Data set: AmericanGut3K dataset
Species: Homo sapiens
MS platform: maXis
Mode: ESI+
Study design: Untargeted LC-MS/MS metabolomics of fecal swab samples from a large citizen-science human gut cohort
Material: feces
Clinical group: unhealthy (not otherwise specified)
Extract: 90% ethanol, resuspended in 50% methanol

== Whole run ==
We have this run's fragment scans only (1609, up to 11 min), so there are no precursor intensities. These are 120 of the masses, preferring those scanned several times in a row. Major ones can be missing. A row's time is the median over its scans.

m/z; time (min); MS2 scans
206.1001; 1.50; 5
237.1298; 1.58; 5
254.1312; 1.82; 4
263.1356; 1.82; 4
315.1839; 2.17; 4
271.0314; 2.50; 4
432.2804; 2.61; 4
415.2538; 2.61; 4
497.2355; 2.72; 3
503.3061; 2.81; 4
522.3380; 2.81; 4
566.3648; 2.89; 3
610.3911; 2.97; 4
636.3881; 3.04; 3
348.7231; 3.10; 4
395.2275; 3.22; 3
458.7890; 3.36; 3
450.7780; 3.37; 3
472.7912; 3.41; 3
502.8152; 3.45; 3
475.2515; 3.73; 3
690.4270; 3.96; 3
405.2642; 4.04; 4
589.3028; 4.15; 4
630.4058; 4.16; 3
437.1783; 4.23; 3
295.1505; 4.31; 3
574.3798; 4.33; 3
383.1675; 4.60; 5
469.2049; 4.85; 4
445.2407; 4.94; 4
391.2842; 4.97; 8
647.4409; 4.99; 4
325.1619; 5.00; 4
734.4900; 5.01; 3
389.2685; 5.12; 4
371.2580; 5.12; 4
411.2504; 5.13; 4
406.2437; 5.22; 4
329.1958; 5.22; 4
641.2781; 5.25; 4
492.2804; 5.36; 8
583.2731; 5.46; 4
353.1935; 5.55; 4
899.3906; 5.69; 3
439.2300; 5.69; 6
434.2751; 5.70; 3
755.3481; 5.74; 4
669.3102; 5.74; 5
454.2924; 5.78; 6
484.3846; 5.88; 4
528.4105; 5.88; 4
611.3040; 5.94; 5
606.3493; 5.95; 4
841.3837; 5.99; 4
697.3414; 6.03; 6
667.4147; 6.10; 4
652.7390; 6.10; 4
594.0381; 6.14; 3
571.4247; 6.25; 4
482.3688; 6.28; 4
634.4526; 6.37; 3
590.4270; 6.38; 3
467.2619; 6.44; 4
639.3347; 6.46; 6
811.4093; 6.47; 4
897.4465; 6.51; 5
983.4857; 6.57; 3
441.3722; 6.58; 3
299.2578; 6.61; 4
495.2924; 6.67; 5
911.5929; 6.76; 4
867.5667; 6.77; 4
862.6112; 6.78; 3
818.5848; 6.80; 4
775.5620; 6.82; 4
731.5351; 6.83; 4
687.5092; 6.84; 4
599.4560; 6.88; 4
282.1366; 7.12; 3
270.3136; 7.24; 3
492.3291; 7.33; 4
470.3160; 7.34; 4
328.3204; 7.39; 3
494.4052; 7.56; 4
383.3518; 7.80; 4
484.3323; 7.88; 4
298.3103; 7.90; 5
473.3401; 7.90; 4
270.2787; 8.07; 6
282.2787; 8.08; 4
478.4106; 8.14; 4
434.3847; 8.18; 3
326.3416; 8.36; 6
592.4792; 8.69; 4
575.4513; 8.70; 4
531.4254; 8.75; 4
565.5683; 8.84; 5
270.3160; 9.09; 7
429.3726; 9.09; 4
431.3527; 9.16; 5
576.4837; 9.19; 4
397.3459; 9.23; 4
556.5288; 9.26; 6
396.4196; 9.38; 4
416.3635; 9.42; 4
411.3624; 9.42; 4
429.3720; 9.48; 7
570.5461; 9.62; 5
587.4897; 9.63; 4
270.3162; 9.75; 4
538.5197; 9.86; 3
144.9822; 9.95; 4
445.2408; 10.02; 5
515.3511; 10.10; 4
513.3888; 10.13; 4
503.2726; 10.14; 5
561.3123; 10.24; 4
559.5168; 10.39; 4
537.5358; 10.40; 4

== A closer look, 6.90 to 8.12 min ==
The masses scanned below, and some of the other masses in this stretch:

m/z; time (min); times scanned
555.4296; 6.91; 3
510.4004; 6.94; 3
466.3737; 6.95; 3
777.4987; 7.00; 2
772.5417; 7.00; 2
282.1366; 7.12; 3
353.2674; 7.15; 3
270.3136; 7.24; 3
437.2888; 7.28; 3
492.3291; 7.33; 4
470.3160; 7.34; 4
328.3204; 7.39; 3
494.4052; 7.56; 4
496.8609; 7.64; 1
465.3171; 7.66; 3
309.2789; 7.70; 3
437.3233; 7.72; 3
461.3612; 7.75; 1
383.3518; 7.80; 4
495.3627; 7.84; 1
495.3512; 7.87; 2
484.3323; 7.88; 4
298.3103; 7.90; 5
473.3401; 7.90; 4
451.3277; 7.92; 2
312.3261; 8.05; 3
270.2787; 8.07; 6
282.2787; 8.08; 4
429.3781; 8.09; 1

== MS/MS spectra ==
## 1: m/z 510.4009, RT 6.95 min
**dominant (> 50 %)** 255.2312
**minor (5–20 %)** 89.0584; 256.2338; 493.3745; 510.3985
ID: Tentatively CCCCCCCCCCCCCC(=O)OCCOCCOCCOCCOCCOCCO or a related isomer (C26H52O8, [M+NH4]+). Estimated probability 0.60.
Annotated peaks:
  510.3985: precursor
  493.3745: C26H53O8+
  255.2312: C16H31O2+

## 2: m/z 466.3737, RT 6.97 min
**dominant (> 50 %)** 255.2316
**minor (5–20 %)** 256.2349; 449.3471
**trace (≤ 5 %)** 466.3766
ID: Tentatively CCCCCCCCCCCCCC(=O)OCCOCCOCCOCCOCCO or a related isomer (C24H48O7, [M+NH4]+). Estimated probability 0.67. Class: Fatty Acyls.
Annotated peaks:
  466.3766: precursor
  449.3471: C24H49O7+
  255.2316: C16H31O2+

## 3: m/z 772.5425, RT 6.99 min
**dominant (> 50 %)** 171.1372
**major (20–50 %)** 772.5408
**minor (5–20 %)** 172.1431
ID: Tentatively CCCCCCCC(=O)OCCOCCOCCOCCOCCOCCOCCOCCOCCOCCOCCOC(=O)CCCCCCC or a related isomer (C38H74O14, [M+NH4]+). A better scan would help confirm this. Estimated probability 0.52.
Structure candidates for C38H74O14 [M+NH4]+, most likely first:
  23% CCCCCCCC(=O)OCCOCCOCCOCCOCCOCCOCCOCCOCCOCCOCCOC(=O)CCCCCCC
  19% CCCCCCCCCC(=O)OCCOCCOCCOCCOCCOCCOCCOCCOCCOCCOCCOC(=O)CCCCC
  11% CCCCCCCC(=O)OCCOCCOCCOCCOCCOCCOCCOCCOCCOCCOCCOC(=O)C(CC)CCCC
  4% CCCCC(CC)C(=O)OCCOCCOCCOCCOCCOCCOCCOCCOCCOCCOCCOC(=O)C(CC)CCCC
  43% not listed
Annotated peaks:
  772.5408: precursor
  171.1372: C10H19O2+

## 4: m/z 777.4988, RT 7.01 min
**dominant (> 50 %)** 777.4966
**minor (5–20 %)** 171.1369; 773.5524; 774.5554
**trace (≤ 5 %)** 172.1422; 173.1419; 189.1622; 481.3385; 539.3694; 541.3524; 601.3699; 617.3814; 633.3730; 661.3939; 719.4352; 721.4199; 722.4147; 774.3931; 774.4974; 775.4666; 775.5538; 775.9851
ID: Elutes with scan 3, and together they fit one molecule, C38H74O14, as [M+NH4]+ there and [M+Na]+ here. That would make the ion C38H74NaO14+.

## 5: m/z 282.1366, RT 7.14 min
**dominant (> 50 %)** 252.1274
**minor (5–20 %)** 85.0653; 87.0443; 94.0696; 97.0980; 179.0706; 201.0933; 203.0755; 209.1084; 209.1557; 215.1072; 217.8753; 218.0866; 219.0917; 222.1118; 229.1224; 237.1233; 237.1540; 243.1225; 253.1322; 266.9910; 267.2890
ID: Low-mass fragments fit 87.0443 C4H7O2+, 85.0653 C5H9O+.

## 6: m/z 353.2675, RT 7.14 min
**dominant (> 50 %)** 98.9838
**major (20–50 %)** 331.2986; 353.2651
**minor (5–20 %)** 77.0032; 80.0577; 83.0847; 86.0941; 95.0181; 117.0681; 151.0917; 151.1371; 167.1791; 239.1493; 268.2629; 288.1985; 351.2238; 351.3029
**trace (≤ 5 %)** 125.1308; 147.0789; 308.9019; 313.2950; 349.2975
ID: Best ion formula, uncertain: C19H38NaO4+. Another ion of the same compound would help confirm this.

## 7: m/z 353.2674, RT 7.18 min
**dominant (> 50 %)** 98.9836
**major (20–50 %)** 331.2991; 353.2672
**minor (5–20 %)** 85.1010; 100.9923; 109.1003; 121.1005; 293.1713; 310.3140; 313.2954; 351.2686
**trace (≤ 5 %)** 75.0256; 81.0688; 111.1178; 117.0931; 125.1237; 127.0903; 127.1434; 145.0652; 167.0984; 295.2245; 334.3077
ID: Best ion formula, uncertain: C19H38NaO4+. Another ion of the same compound would help confirm this.

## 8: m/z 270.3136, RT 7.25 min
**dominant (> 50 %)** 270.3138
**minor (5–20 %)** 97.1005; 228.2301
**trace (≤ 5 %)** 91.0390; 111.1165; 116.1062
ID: Ion formula C18H40N+; adduct and structure open. A better scan would help confirm this.

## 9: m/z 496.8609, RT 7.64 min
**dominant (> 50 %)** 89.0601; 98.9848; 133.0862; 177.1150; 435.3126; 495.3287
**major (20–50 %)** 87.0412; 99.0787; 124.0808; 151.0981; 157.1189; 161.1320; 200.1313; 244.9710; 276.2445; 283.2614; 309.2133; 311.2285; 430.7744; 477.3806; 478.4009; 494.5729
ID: Low-mass fragments fit 161.1320 C12H17+, 133.0862 C6H13O3+, 89.0601 C4H9O2+.

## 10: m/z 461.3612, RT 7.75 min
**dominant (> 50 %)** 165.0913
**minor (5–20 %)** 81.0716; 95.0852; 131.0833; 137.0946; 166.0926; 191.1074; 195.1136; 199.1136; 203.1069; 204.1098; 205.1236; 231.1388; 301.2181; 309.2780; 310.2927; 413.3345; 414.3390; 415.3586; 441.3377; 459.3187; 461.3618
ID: Tentatively 13'-carboxy-alpha-tocopherol, Cc1c(C)c2c(c(C)c1O)CCC(C)(CCCC(C)CCCC(C)CCCC(C)C(=O)O)O2 or a related isomer (C29H48O4, [M+H]+). Estimated probability 0.59. Class: Prenol lipids.
Annotated peaks:
  461.3618: precursor
  415.3586: C28H47O2+
  309.2780: C20H37O2+
  231.1388: C15H19O2+
  203.1069: C13H15O2+
  191.1074: C12H15O2+
  165.0913: C10H13O2+
  95.0852: C7H11+

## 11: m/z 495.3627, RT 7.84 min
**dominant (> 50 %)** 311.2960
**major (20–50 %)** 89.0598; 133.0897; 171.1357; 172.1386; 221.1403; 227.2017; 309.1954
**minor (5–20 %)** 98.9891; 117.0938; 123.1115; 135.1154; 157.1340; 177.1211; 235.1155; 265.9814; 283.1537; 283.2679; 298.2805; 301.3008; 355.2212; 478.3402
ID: Low-mass fragments fit 157.1340 C8H17N2O+, 89.0598 C4H9O2+.

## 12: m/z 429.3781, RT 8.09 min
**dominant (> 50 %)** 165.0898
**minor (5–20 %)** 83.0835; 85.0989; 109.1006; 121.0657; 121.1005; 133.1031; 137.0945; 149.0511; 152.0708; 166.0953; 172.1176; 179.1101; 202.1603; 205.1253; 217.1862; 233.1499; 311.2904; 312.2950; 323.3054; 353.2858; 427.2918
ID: Low-mass fragments fit 152.0708 C8H10NO2+, 121.1005 C9H13+, 109.1006 C8H13+.

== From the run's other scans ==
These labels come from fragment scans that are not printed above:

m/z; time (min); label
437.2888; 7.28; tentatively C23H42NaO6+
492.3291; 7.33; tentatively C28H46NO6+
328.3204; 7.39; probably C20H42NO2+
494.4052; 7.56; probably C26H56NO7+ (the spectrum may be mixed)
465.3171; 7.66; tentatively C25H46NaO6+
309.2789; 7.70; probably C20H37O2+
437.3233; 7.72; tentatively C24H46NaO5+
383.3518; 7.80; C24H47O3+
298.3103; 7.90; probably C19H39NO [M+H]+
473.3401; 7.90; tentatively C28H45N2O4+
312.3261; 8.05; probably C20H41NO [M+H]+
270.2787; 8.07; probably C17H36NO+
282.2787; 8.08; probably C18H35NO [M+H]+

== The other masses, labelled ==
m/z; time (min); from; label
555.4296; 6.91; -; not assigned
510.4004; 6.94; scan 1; tentatively CCCCCCCCCCCCCC(=O)OCCOCCOCCOCCOCCOCCO or an isomer, C26H52O8 [M+NH4]+, usually a lab contaminant
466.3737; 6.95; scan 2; tentatively CCCCCCCCCCCCCC(=O)OCCOCCOCCOCCOCCO or an isomer, C24H48O7 [M+NH4]+, usually a lab contaminant
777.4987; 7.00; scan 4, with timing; probably [M+Na]+ of the molecule that gives 772.5417 (C38H74O14), usually a lab contaminant
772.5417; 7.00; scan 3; tentatively CCCCCCCC(=O)OCCOCCOCCOCCOCCOCCOCCOCCOCCOCCOCCOC(=O)CCCCCCC or an isomer, C38H74O14 [M+NH4]+, usually a lab contaminant
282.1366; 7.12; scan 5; not assigned
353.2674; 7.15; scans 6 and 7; tentatively C19H38NaO4+
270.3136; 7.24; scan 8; probably C18H40N+
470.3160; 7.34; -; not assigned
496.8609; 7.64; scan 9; not assigned
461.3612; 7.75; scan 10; tentatively 13'-carboxy-alpha-tocopherol or an isomer, C29H48O4 [M+H]+
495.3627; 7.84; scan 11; not assigned
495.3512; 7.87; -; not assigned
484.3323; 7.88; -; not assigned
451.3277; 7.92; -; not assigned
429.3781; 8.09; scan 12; not assigned

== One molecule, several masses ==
- At 7.00 min, 2 masses probably come from one molecule, tentatively CCCCCCCC(=O)OCCOCCOCCOCCOCCOCCOCCOCCOCCOCCOCCOC(=O)CCCCCCC or an isomer (C38H74O14), usually a lab contaminant: 772.5417 [M+NH4]+ and 777.4987 [M+Na]+.